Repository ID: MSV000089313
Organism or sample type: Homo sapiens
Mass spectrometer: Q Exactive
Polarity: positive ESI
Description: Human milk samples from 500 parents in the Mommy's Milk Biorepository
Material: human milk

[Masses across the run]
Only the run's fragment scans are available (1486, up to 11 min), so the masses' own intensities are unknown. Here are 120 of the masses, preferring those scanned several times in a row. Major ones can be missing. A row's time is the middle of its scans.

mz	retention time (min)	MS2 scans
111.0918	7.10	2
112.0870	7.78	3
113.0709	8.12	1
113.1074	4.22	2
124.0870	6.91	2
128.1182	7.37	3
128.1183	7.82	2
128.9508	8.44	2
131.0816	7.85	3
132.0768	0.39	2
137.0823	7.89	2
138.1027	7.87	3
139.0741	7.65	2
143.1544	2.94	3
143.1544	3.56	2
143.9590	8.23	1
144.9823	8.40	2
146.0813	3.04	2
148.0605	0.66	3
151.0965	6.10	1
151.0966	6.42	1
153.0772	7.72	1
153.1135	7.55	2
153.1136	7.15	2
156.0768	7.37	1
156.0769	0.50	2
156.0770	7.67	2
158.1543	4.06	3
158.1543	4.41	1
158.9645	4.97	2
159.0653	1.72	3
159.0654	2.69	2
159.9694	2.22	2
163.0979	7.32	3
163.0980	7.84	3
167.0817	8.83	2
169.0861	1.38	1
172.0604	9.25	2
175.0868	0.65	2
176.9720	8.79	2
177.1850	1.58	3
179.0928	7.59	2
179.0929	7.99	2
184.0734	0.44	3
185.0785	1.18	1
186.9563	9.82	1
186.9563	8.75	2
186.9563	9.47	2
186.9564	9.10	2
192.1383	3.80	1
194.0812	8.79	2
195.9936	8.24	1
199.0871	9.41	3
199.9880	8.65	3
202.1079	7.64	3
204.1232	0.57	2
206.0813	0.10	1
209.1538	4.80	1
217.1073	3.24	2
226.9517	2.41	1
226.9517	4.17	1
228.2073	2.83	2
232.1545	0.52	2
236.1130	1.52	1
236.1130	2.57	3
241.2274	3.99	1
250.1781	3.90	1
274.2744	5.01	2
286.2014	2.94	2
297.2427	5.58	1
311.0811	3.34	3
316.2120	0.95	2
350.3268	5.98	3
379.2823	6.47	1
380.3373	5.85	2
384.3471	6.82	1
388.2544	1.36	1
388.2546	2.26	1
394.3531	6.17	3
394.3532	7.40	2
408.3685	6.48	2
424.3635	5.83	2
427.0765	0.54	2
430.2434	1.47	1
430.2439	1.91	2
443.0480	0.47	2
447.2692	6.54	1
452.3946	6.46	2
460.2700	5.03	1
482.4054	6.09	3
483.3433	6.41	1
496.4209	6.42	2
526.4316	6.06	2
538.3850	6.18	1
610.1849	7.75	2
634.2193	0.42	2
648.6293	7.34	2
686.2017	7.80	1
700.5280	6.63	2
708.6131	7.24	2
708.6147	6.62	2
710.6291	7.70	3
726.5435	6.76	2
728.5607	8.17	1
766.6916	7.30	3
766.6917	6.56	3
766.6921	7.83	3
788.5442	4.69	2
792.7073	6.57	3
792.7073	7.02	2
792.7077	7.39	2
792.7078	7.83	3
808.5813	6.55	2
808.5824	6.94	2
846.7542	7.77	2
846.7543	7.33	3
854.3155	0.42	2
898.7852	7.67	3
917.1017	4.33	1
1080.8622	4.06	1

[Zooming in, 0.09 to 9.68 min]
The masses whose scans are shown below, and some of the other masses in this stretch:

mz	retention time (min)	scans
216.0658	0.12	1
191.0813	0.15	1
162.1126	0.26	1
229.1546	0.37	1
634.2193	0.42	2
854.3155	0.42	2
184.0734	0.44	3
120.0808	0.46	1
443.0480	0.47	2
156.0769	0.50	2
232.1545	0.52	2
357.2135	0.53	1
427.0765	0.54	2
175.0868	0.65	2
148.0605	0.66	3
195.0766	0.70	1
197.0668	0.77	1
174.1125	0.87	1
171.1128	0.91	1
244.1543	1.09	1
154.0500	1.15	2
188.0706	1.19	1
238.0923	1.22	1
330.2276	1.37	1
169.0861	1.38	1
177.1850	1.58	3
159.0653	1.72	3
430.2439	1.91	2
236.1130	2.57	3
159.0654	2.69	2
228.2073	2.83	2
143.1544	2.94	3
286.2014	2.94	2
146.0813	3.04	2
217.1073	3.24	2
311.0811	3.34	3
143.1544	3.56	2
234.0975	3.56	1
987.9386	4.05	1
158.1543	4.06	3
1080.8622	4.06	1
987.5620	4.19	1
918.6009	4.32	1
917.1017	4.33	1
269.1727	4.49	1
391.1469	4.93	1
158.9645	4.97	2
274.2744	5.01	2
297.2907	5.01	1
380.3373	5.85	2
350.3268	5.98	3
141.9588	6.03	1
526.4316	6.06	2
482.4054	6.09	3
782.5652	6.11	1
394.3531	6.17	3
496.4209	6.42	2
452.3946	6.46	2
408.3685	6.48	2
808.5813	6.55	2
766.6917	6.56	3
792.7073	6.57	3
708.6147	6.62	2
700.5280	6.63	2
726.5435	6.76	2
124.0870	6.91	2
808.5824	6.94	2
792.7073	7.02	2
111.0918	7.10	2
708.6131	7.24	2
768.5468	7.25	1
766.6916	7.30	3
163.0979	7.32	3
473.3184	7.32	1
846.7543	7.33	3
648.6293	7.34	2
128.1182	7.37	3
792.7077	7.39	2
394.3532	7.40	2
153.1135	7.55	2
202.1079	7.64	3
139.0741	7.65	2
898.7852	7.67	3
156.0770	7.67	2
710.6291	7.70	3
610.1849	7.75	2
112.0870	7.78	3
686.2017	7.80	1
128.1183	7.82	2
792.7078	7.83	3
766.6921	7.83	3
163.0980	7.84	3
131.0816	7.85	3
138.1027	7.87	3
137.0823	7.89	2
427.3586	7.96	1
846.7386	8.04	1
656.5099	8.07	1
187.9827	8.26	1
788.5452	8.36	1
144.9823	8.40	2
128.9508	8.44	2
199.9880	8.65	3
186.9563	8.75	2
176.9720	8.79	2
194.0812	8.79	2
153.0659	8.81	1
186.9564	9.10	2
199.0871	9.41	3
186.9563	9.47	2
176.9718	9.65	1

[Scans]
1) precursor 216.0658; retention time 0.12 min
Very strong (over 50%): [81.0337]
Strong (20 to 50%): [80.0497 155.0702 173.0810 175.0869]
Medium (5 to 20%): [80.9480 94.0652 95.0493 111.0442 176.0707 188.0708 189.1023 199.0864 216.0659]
Ion C12H10NO3+, likely [M+H]+ of C12H9NO3; structure open. A better scan would help confirm this.
Annotated peaks:
- m/z 80.0497 C5H6N+
- m/z 81.0337 C5H5O+
- m/z 95.0493 C6H7O+
- m/z 111.0442 C6H7O2+
- m/z 188.0708 C11H10NO2+ (CO lost)
- m/z 216.0659 C12H10NO3+ precursor

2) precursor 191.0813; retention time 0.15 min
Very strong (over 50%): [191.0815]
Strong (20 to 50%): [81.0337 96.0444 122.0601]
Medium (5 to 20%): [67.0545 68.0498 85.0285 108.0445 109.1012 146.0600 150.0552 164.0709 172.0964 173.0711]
Ion formula C10H11N2O2+; adduct and structure open. A better scan would help confirm this.
Annotated peaks:
- m/z 67.0545 C5H7+
- m/z 68.0498 C4H6N+
- m/z 81.0337 C5H5O+
- m/z 85.0285 C4H5O2+
- m/z 96.0444 C5H6NO+ (C5H5NO lost)
- m/z 108.0445 C6H6NO+ (C4H5NO lost)
- m/z 122.0601 C7H8NO+ (C3H3NO lost)
- m/z 146.0600 C9H8NO+ (CH3NO lost)
- m/z 150.0552 C8H8NO2+ (C2H3N lost)
- m/z 164.0709 C9H10NO2+ (HCN lost)
- m/z 173.0711 C10H9N2O+ (H2O lost)
- m/z 191.0815 C10H11N2O2+ precursor

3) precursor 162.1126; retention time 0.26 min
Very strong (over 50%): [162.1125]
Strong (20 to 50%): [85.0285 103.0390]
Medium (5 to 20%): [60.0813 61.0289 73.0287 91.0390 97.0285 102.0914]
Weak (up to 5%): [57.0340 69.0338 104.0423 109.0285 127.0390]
Ion formula C7H16NO3+; adduct and structure open.
Annotated peaks:
- m/z 57.0340 C3H5O+
- m/z 60.0813 C3H10N+
- m/z 61.0289 C2H5O2+
- m/z 69.0338 C4H5O+
- m/z 73.0287 C3H5O2+ (C4H11NO lost)
- m/z 85.0285 C4H5O2+
- m/z 91.0390 C3H7O3+ (C4H9N lost)
- m/z 102.0914 C5H12NO+ (C2H4O2 lost)
- m/z 103.0390 C4H7O3+ (C3H9N lost)
- m/z 162.1125 C7H16NO3+ precursor

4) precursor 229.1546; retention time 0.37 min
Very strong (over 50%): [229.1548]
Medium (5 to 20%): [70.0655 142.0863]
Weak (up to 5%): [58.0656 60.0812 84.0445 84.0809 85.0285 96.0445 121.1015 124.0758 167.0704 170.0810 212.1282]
Ion formula C11H21N2O3+; adduct and structure open.
Annotated peaks:
- m/z 58.0656 C3H8N+
- m/z 60.0812 C3H10N+
- m/z 70.0655 C4H8N+
- m/z 84.0445 C4H6NO+
- m/z 84.0809 C5H10N+
- m/z 85.0285 C4H5O2+
- m/z 96.0445 C5H6NO+
- m/z 121.1015 C9H13+
- m/z 124.0758 C7H10NO+
- m/z 142.0863 C7H12NO2+ (C4H9NO lost)
- m/z 170.0810 C8H12NO3+ (C3H9N lost)
- m/z 212.1282 C11H18NO3+ (NH3 lost)
- m/z 229.1548 C11H21N2O3+ precursor

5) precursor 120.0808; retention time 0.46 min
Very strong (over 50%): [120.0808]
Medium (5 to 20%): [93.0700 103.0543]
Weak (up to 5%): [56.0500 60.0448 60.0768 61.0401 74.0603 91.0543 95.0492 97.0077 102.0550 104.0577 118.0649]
Ion formula C8H10N+; adduct and structure open.
Annotated peaks:
- m/z 56.0500 C3H6N+ (C5H4 lost)
- m/z 91.0543 C7H7+ (CH3N lost)
- m/z 93.0700 C7H9+ (HCN lost)
- m/z 103.0543 C8H7+ (NH3 lost)
- m/z 120.0808 C8H10N+ precursor

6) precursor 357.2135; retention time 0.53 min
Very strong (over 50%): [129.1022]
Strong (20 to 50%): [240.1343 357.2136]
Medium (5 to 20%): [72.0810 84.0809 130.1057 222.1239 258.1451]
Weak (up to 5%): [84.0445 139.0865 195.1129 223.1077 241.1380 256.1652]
Ion formula C16H29N4O5+; adduct and structure open.
Possible structures (probability):
- Glu-Lys-Val, CC(C)C(NC(=O)C(CCCCN)NC(=O)C(N)CCC(=O)O)C(=O)O as [M+H-H2O]+: 17%
- CC(C)C(NC(=O)C(CCCCN)NC(=O)C1CCC(=O)N1)C(=O)O as [M+H]+ (in silico): 11%
- something else: 72%
Annotated peaks:
- m/z 72.0810 C4H10N+
- m/z 84.0445 C4H6NO+
- m/z 84.0809 C5H10N+
- m/z 129.1022 C6H13N2O+
- m/z 222.1239 C11H16N3O2+
- m/z 240.1343 C11H18N3O3+
- m/z 258.1451 C11H20N3O4+ (C5H9NO lost)
- m/z 357.2136 C16H29N4O5+ precursor

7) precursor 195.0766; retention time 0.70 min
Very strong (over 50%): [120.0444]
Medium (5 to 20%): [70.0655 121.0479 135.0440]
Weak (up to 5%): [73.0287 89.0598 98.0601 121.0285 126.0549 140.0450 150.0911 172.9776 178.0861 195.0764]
[M+H]+ of C9H10N2O3; best candidate, uncertain: 4-Aminohippuric acid, Nc1ccc(C(=O)NCC(=O)O)cc1.
Possible structures for C9H10N2O3 [M+H]+ (probability):
- 4-Aminohippuric acid, Nc1ccc(C(=O)NCC(=O)O)cc1: 64%
- something else: 36%
Annotated peaks:
- m/z 70.0655 C4H8N+
- m/z 120.0444 C7H6NO+ (C2H5NO2 lost)
- m/z 121.0285 C7H5O2+ (C2H6N2O lost)
- m/z 135.0440 C8H7O2+ (CH4N2O lost)
- m/z 195.0764 C9H11N2O3+ precursor

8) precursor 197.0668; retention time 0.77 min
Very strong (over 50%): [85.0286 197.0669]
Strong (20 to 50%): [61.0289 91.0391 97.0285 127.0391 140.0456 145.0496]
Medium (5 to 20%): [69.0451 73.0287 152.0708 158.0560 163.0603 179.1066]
Ranked ion formulas (unconfirmed): C7H9N4O3+, score 0.80. The first would be C7H8N4O3 as [M+H]+. Assuming C7H9N4O3+: fragments: 158.0560 C5H8N3O3+, 140.0456 C5H6N3O2+, 97.0285 C5H5O2+, 91.0391 C3H7O3+, 85.0286 C4H5O2+, 73.0287 C3H5O2+, 69.0451 C3H5N2+, 61.0289 C2H5O2+.

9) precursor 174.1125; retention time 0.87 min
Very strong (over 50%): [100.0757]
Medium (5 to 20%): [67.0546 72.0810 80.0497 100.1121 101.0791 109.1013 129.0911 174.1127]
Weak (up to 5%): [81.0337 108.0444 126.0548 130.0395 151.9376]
Ion formula C8H16NO3+; adduct and structure open.
Annotated peaks:
- m/z 67.0546 C5H7+
- m/z 72.0810 C4H10N+
- m/z 80.0497 C5H6N+
- m/z 81.0337 C5H5O+
- m/z 100.0757 C5H10NO+ (C3H6O2 lost)
- m/z 100.1121 C6H14N+ (C2H2O3 lost)
- m/z 108.0444 C6H6NO+
- m/z 126.0548 C6H8NO2+
- m/z 129.0911 C7H13O2+ (CH3NO lost)
- m/z 174.1127 C8H16NO3+ precursor

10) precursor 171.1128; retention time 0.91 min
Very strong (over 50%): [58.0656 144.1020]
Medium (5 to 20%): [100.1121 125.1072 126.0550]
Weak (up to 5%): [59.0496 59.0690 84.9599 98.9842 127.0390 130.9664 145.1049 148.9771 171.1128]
Ion formula C8H15N2O2+; adduct and structure open.
Annotated peaks:
- m/z 58.0656 C3H8N+
- m/z 100.1121 C6H14N+ (C2HNO2 lost)
- m/z 125.1072 C7H13N2+ (CH2O2 lost)
- m/z 126.0550 C6H8NO2+ (C2H7N lost)
- m/z 144.1020 C7H14NO2+ (HCN lost)
- m/z 171.1128 C8H15N2O2+ precursor

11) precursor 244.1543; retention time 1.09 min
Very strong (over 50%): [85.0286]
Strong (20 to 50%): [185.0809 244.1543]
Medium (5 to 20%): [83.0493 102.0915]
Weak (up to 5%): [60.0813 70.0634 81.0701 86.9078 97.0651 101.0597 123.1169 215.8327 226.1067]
C12H22NO4, seen as [M]+: CAR 5:1.
Annotated peaks:
- m/z 60.0813 C3H10N+
- m/z 83.0493 C5H7O+
- m/z 85.0286 C4H5O2+
- m/z 101.0597 C5H9O2+
- m/z 185.0809 C9H13O4+ (C3H9N lost)
- m/z 244.1543 C12H22NO4+ precursor

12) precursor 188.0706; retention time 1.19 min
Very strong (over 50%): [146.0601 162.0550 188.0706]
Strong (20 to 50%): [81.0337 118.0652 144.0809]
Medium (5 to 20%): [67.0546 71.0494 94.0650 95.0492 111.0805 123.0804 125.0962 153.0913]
Ion formula C11H10NO2+; adduct and structure open.
Annotated peaks:
- m/z 67.0546 C5H7+
- m/z 81.0337 C5H5O+
- m/z 95.0492 C6H7O+ (C5H3NO lost)
- m/z 118.0652 C8H8N+ (C3H2O2 lost)
- m/z 144.0809 C10H10N+ (CO2 lost)
- m/z 146.0601 C9H8NO+ (C2H2O lost)
- m/z 162.0550 C9H8NO2+ (C2H2 lost)
- m/z 188.0706 C11H10NO2+ precursor

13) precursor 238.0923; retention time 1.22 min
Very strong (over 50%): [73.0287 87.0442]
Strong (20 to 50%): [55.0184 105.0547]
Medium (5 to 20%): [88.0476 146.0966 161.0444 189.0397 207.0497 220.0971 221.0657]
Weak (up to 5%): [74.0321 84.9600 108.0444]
Ion C8H16NO7+, likely [M+NH4]+ of C8H12O7; structure open.
Annotated peaks:
- m/z 55.0184 C3H3O+
- m/z 73.0287 C3H5O2+
- m/z 87.0442 C4H7O2+
- m/z 105.0547 C4H9O3+
- m/z 161.0444 C6H9O5+ (C2H7NO2 lost)
- m/z 189.0397 C7H9O6+
- m/z 207.0497 C7H11O7+ (CH5N lost)
- m/z 221.0657 C8H13O7+ (NH3 lost)

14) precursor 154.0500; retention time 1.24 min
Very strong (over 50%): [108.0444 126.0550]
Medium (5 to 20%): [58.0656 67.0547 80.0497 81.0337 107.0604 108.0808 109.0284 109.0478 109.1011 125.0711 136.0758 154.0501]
Ion C7H8NO3+, likely [M+H]+ of C7H7NO3; structure open.
Annotated peaks:
- m/z 67.0547 C5H7+ (C2HNO3 lost)
- m/z 80.0497 C5H6N+ (C2H2O3 lost)
- m/z 81.0337 C5H5O+ (C2H3NO2 lost)
- m/z 108.0444 C6H6NO+ (CH2O2 lost)
- m/z 109.0284 C6H5O2+ (CH3NO lost)
- m/z 126.0550 C6H8NO2+ (CO lost)
- m/z 154.0501 C7H8NO3+ precursor

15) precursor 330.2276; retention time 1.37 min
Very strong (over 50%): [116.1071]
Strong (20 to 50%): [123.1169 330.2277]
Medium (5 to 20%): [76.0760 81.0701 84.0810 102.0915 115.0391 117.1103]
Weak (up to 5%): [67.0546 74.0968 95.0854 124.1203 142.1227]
Ion C17H32NO5+, likely [M+H]+ of C17H31NO5; structure open. Likely class: Fatty Acyls.
Possible structures for C17H31NO5 [M+H]+ (probability):
- COCCN1C(C)(C)CC(OC(=O)CCCC(=O)O)CC1(C)C (in silico): 9%
- COCCN1C(C)(C)CC(OC(=O)CCC(=O)OC)CC1(C)C (in silico): 6%
- something else: 85%
Annotated peaks:
- m/z 76.0760 C3H10NO+
- m/z 81.0701 C6H9+
- m/z 84.0810 C5H10N+
- m/z 102.0915 C5H12NO+
- m/z 115.0391 C5H7O3+
- m/z 116.1071 C6H14NO+
- m/z 123.1169 C9H15+
- m/z 330.2277 C17H32NO5+ precursor

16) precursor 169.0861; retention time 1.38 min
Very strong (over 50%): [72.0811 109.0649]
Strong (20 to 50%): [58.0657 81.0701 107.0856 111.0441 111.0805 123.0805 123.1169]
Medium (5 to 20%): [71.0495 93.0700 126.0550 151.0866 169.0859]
Ion C9H13O3+, likely [M+H]+ of C9H12O3; structure open.
Annotated peaks:
- m/z 71.0495 C4H7O+ (C5H6O2 lost)
- m/z 81.0701 C6H9+ (C3H4O3 lost)
- m/z 93.0700 C7H9+ (C2H4O3 lost)
- m/z 107.0856 C8H11+ (CH2O3 lost)
- m/z 109.0649 C7H9O+ (C2H4O2 lost)
- m/z 111.0441 C6H7O2+ (C3H6O lost)
- m/z 111.0805 C7H11O+ (C2H2O2 lost)
- m/z 123.0805 C8H11O+ (CH2O2 lost)
- m/z 169.0859 C9H13O3+ precursor

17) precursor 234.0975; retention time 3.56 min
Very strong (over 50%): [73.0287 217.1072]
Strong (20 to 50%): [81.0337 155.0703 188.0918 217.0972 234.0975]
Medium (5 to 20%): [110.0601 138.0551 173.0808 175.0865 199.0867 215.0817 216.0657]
Best ion formula, uncertain: C9H16NO6+. This spectrum alone may not be enough to confirm it.
Possible structures for C9H15NO6 [M+H]+ (probability):
- 2-[bis(2-formyloxyethyl)amino]ethyl formate, O=COCCN(CCOC=O)CCOC=O: 12%
- 2-[(1-carboxy-2-methylpropyl)amino]butanedioic acid, CC(C)C(NC(CC(=O)O)C(=O)O)C(=O)O: 3%
- something else: 85%
Annotated peaks:
- m/z 73.0287 C3H5O2+
- m/z 81.0337 C5H5O+
- m/z 110.0601 C6H8NO+
- m/z 138.0551 C7H8NO2+
- m/z 155.0703 C8H11O3+ (CH5NO3 lost)
- m/z 173.0808 C8H13O4+ (CH3NO2 lost)
- m/z 188.0918 C8H14NO4+ (CH2O2 lost)
- m/z 234.0975 C9H16NO6+ precursor

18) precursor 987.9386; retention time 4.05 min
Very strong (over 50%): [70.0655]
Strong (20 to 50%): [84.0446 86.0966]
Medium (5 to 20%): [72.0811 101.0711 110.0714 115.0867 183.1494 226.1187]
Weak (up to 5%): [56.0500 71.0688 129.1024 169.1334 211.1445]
Fragments with one fitting formula: 115.0867 C5H11N2O+, 110.0714 C5H8N3+, 101.0711 C4H9N2O+, 86.0966 C5H12N+, 84.0446 C4H6NO+, 72.0811 C4H10N+, 70.0655 C4H8N+. Possible markers: 86.0966 (leucine or isoleucine immonium), 84.0446 (glutamate or glutamine fragment), 70.0655 (proline immonium).

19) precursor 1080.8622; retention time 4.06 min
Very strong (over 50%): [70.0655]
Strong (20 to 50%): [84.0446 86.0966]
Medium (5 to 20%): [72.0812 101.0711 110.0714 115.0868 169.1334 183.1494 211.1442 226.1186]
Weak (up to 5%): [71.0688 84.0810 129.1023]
Fragments with one fitting formula: 169.1334 C9H17N2O+, 115.0868 C5H11N2O+, 110.0714 C5H8N3+, 101.0711 C4H9N2O+, 86.0966 C5H12N+, 84.0446 C4H6NO+, 72.0812 C4H10N+, 70.0655 C4H8N+. Possible markers: 86.0966 (leucine or isoleucine immonium), 84.0446 (glutamate or glutamine fragment), 70.0655 (proline immonium).

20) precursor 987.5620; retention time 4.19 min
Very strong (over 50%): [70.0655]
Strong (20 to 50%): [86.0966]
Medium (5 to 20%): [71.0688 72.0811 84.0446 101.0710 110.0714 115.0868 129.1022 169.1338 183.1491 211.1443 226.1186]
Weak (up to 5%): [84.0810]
Fragments with one fitting formula: 169.1338 C9H17N2O+, 129.1022 C6H13N2O+, 115.0868 C5H11N2O+, 110.0714 C5H8N3+, 101.0710 C4H9N2O+, 86.0966 C5H12N+, 84.0446 C4H6NO+, 72.0811 C4H10N+, 70.0655 C4H8N+. Possible markers: 86.0966 (leucine or isoleucine immonium), 84.0446 (glutamate or glutamine fragment), 70.0655 (proline immonium).

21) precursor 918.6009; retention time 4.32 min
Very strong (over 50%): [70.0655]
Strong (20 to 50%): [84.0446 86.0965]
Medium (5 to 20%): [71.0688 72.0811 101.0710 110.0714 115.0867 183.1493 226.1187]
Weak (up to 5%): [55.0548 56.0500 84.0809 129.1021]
Fragments with one fitting formula: 115.0867 C5H11N2O+, 110.0714 C5H8N3+, 101.0710 C4H9N2O+, 86.0965 C5H12N+, 84.0446 C4H6NO+, 72.0811 C4H10N+, 70.0655 C4H8N+. Possible markers: 86.0965 (leucine or isoleucine immonium), 84.0446 (glutamate or glutamine fragment), 70.0655 (proline immonium).

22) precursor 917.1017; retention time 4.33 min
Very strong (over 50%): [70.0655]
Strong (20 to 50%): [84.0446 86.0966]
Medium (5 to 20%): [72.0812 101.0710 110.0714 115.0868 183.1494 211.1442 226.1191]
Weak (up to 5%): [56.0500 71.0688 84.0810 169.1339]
Fragments with one fitting formula: 115.0868 C5H11N2O+, 110.0714 C5H8N3+, 101.0710 C4H9N2O+, 86.0966 C5H12N+, 84.0446 C4H6NO+, 72.0812 C4H10N+, 70.0655 C4H8N+. Possible markers: 86.0966 (leucine or isoleucine immonium), 84.0446 (glutamate or glutamine fragment), 70.0655 (proline immonium).

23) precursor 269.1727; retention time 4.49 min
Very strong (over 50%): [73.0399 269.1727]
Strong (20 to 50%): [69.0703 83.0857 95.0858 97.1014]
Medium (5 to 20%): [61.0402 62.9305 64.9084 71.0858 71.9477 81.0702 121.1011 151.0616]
Ranked ion formulas (unconfirmed): C11H21N6O2+, score 0.09. Fragments with one fitting formula: 151.0616 C6H7N4O+, 121.1011 C9H13+, 97.1014 C7H13+, 83.0857 C6H11+, 71.0858 C5H11+, 69.0703 C5H9+.

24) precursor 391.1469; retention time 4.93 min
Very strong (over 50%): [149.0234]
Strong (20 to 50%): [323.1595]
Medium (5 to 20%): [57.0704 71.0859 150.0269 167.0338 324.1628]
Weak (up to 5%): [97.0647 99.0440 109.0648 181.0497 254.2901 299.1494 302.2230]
Best ion formula, uncertain: C15H19N8O5+.
Annotated peaks:
- m/z 57.0704 C4H9+
- m/z 71.0859 C5H11+
- m/z 149.0234 C8H5O3+
- m/z 167.0338 C8H7O4+

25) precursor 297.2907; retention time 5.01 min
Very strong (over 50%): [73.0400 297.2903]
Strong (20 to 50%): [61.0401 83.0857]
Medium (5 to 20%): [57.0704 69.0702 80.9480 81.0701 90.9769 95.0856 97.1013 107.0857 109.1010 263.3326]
[M+H]+ of C18H36N2O; a weak lead is [(Z)-heptadec-8-enyl]urea, CCCCCCCCC=CCCCCCCCNC(N)=O or something close to it.
Annotated peaks:
- m/z 57.0704 C4H9+
- m/z 69.0702 C5H9+
- m/z 73.0400 C2H5N2O+
- m/z 81.0701 C6H9+
- m/z 83.0857 C6H11+
- m/z 95.0856 C7H11+
- m/z 97.1013 C7H13+
- m/z 107.0857 C8H11+
- m/z 109.1010 C8H13+
- m/z 297.2903 C18H37N2O+ precursor

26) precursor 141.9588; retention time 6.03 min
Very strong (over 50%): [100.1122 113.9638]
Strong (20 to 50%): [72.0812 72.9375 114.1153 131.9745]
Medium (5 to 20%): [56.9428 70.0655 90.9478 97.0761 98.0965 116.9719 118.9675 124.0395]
Likely inorganic or metal-containing ion. A better scan would help confirm this.

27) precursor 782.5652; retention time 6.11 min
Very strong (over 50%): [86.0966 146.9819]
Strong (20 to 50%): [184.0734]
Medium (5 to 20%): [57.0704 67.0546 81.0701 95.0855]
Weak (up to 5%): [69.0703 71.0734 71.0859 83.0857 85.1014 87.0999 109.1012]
Ion C42H82NNaO8P+, likely [M+Na]+ of C42H82NO8P; structure open. Likely class: Glycerophospholipids.
Annotated peaks:
- m/z 57.0704 C4H9+
- m/z 67.0546 C5H7+
- m/z 71.0859 C5H11+
- m/z 81.0701 C6H9+
- m/z 86.0966 C5H12N+
- m/z 95.0855 C7H11+
- m/z 109.1012 C8H13+
- m/z 146.9819 C2H5NaO4P+

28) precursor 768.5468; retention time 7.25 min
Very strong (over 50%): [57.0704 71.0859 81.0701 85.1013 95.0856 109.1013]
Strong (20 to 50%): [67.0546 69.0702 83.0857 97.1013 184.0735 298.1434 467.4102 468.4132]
Fragments with one fitting formula: 109.1013 C8H13+, 97.1013 C7H13+, 95.0856 C7H11+, 85.1013 C6H13+, 83.0857 C6H11+, 81.0701 C6H9+, 71.0859 C5H11+, 69.0702 C5H9+, 67.0546 C5H7+.

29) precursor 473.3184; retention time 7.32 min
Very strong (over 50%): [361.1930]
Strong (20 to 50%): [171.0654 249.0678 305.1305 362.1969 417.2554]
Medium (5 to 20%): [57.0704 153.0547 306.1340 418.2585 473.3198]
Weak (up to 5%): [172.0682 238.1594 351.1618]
Best ion formula, uncertain: C29H46O3P+.
Possible structures for C29H45O3P [M+H]+ (probability):
- CC(C)(C)c1ccc(OP(C)(=O)Oc2ccc(C(C)(C)C)cc2C(C)(C)C)c(C(C)(C)C)c1: 15%
- bis(2,4-ditert-butylphenyl) methyl phosphite, COP(Oc1ccc(C(C)(C)C)cc1C(C)(C)C)Oc1ccc(C(C)(C)C)cc1C(C)(C)C: 14%
- Cc1cc(C(C)(C)C)c(OP(O)Oc2ccc(C(C)(C)C)cc2C(C)(C)C)c(C(C)(C)C)c1: 5%
- something else: 66%
Annotated peaks:
- m/z 57.0704 C4H9+
- m/z 249.0678 C13H14O3P+
- m/z 305.1305 C17H22O3P+
- m/z 361.1930 C21H30O3P+
- m/z 417.2554 C25H38O3P+ (C4H8 lost)
- m/z 473.3198 C29H46O3P+ precursor

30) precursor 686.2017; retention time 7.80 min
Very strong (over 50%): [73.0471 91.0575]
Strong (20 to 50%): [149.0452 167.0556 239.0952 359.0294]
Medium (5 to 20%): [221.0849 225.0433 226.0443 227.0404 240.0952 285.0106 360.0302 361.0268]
Likely siloxane background ion.

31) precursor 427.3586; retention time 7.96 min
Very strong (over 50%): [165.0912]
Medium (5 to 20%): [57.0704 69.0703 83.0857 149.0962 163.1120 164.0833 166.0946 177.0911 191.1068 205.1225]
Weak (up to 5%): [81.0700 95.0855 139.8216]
Ion C29H47O2+, likely [M+H]+ of C29H46O2; structure open.
Possible structures for C29H46O2 [M+H]+ (probability):
- CC(C)=CCCC(C)=CCCC(C)CCCC1(C)CCc2c(C)c(O)c(C)c(C)c2O1: 49%
- something else: 51%
Annotated peaks:
- m/z 57.0704 C4H9+
- m/z 69.0703 C5H9+
- m/z 81.0700 C6H9+
- m/z 83.0857 C6H11+
- m/z 95.0855 C7H11+
- m/z 149.0962 C10H13O+
- m/z 163.1120 C11H15O+
- m/z 164.0833 C10H12O2+•
- m/z 165.0912 C10H13O2+
- m/z 177.0911 C11H13O2+
- m/z 191.1068 C12H15O2+
- m/z 205.1225 C13H17O2+

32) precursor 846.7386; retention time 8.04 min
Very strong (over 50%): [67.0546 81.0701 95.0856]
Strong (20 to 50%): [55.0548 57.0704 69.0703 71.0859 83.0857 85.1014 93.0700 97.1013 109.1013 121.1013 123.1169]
Fragments with one fitting formula: 123.1169 C9H15+, 121.1013 C9H13+, 109.1013 C8H13+, 97.1013 C7H13+, 95.0856 C7H11+, 93.0700 C7H9+, 85.1014 C6H13+, 83.0857 C6H11+, 81.0701 C6H9+, 71.0859 C5H11+, 69.0703 C5H9+, 67.0546 C5H7+.

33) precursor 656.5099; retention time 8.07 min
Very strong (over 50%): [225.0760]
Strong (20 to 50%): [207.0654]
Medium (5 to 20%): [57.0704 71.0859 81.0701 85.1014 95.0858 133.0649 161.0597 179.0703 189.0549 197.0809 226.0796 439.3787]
Ion C37H70NO8+, likely [M+NH4]+ of C37H66O8; structure open.
Annotated peaks:
- m/z 57.0704 C4H9+
- m/z 71.0859 C5H11+
- m/z 81.0701 C6H9+
- m/z 85.1014 C6H13+
- m/z 95.0858 C7H11+
- m/z 133.0649 C9H9O+
- m/z 161.0597 C10H9O2+
- m/z 179.0703 C10H11O3+
- m/z 189.0549 C11H9O3+
- m/z 197.0809 C10H13O4+
- m/z 207.0654 C11H11O4+
- m/z 225.0760 C11H13O5+
- m/z 439.3787 C27H51O4+

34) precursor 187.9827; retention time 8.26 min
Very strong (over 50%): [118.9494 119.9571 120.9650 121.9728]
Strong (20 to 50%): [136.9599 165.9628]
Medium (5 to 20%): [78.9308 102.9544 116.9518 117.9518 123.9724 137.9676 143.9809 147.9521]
Likely inorganic or metal-containing ion.

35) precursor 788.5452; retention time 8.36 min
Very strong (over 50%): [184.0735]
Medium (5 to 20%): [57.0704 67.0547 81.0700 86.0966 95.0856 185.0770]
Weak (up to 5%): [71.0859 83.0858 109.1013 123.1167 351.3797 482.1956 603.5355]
Probably PS 36:2, C42H78NO10P, as [M+H]+.
Annotated peaks:
- m/z 57.0704 C4H9+
- m/z 67.0547 C5H7+
- m/z 71.0859 C5H11+
- m/z 81.0700 C6H9+
- m/z 83.0858 C6H11+
- m/z 86.0966 C5H12N+
- m/z 95.0856 C7H11+
- m/z 184.0735 C5H15NO4P+
- m/z 603.5355 C39H71O4+

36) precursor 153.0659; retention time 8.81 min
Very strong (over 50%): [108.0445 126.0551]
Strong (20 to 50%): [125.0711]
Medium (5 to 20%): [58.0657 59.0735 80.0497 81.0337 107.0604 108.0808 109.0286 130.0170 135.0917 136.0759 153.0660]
Ion C7H9N2O2+, likely [M+H]+ of C7H8N2O2; structure open.
Annotated peaks:
- m/z 80.0497 C5H6N+ (C2H3NO2 lost)
- m/z 81.0337 C5H5O+ (C2H4N2O lost)
- m/z 107.0604 C6H7N2+ (CH2O2 lost)
- m/z 108.0445 C6H6NO+ (CH3NO lost)
- m/z 109.0286 C6H5O2+ (CH4N2 lost)
- m/z 125.0711 C6H9N2O+ (CO lost)
- m/z 126.0551 C6H8NO2+ (HCN lost)
- m/z 153.0660 C7H9N2O2+ precursor

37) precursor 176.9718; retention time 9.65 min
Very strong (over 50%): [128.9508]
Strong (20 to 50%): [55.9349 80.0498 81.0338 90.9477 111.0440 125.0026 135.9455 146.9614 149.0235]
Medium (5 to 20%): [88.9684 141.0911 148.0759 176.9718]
Likely inorganic or metal-containing ion.

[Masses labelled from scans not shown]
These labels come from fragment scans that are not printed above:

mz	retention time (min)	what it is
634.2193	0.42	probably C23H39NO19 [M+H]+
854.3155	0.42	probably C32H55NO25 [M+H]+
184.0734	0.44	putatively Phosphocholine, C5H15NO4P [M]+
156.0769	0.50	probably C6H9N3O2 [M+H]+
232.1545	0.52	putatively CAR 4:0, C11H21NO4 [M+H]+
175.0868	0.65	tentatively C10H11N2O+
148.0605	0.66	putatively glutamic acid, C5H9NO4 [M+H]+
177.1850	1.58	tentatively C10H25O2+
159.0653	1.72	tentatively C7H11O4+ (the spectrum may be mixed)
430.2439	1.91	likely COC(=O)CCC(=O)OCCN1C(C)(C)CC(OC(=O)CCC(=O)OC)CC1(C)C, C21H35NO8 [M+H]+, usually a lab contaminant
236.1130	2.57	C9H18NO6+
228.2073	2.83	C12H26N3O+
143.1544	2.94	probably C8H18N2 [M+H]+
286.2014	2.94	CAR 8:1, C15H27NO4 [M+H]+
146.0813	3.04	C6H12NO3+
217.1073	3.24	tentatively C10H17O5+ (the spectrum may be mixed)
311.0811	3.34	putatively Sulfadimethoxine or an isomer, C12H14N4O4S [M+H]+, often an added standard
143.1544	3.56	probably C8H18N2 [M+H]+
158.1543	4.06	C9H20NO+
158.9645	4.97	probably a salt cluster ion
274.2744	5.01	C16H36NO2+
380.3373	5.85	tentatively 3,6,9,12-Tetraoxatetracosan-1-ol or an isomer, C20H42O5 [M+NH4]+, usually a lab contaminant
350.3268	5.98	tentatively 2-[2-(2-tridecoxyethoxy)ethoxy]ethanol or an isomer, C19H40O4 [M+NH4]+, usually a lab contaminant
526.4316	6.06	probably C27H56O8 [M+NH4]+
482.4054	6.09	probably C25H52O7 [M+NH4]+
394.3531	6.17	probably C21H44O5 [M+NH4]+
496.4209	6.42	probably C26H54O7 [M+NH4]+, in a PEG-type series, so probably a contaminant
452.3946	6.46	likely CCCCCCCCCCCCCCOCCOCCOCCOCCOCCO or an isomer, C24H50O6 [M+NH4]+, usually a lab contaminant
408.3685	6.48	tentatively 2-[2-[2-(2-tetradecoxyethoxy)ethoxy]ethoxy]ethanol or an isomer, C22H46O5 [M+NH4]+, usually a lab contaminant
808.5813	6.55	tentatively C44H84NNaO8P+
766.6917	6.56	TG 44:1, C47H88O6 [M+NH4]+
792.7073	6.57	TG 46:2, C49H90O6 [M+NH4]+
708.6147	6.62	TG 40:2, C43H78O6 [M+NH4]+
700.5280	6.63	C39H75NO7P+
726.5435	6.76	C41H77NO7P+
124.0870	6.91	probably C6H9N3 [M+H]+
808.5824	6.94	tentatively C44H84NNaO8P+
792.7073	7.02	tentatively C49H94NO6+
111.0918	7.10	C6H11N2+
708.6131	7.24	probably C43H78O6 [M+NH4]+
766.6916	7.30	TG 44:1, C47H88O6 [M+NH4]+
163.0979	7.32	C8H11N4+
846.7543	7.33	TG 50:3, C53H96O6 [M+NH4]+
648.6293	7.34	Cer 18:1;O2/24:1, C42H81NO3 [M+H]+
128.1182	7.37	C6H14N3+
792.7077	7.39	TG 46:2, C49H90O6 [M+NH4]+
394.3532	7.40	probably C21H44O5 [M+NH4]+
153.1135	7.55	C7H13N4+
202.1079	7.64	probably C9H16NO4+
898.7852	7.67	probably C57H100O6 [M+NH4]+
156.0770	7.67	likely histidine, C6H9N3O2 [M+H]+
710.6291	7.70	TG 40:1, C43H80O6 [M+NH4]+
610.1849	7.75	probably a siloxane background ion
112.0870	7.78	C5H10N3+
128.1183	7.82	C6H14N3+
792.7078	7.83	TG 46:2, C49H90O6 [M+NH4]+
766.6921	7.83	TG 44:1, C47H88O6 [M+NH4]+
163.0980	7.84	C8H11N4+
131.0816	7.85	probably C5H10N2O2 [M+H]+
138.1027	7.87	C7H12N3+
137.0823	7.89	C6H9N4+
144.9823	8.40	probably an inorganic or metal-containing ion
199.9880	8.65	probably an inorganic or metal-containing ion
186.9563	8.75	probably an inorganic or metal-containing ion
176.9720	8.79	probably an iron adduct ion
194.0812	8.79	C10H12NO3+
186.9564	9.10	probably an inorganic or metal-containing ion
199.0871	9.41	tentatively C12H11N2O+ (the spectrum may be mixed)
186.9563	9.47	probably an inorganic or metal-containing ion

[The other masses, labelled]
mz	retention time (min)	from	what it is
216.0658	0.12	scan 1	probably C12H9NO3 [M+H]+
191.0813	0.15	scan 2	probably C10H11N2O2+
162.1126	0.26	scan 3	C7H16NO3+
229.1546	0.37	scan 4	C11H21N2O3+
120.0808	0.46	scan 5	C8H10N+
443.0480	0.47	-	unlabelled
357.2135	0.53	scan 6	C16H29N4O5+
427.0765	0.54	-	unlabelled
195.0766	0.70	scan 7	tentatively 4-Aminohippuric acid, C9H10N2O3 [M+H]+
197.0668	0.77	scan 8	unlabelled
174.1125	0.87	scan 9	C8H16NO3+
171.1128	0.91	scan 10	C8H15N2O2+
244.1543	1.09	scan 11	putatively CAR 5:1, C12H22NO4 [M]+
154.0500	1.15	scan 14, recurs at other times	probably C7H7NO3 [M+H]+ (perhaps background, or a peak's tail)
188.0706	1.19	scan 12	C11H10NO2+
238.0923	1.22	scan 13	probably C8H12O7 [M+NH4]+
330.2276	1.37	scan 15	probably C17H31NO5 [M+H]+
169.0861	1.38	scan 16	probably C9H12O3 [M+H]+
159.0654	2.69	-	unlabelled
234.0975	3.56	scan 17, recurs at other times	tentatively C9H16NO6+ (perhaps background, or a peak's tail)
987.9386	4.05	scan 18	unlabelled
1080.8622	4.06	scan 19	unlabelled
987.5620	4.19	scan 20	unlabelled
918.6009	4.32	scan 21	unlabelled
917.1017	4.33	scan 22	unlabelled
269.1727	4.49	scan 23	unlabelled
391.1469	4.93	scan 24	tentatively C15H19N8O5+
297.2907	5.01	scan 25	tentatively [(Z)-heptadec-8-enyl]urea or an isomer, C18H36N2O [M+H]+
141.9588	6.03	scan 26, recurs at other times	probably an inorganic or metal-containing ion (perhaps background, or a peak's tail)
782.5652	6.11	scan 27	probably C42H82NO8P [M+Na]+
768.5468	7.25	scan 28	unlabelled
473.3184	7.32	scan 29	tentatively C29H46O3P+
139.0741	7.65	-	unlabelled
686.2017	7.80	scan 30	probably a siloxane background ion
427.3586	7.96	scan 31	probably C29H46O2 [M+H]+
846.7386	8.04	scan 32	unlabelled
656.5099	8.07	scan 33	probably C37H66O8 [M+NH4]+
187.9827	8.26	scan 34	probably an inorganic or metal-containing ion
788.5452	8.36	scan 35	likely PS 36:2, C42H78NO10P [M+H]+
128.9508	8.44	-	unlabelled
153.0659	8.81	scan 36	probably C7H8N2O2 [M+H]+
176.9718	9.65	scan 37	probably an inorganic or metal-containing ion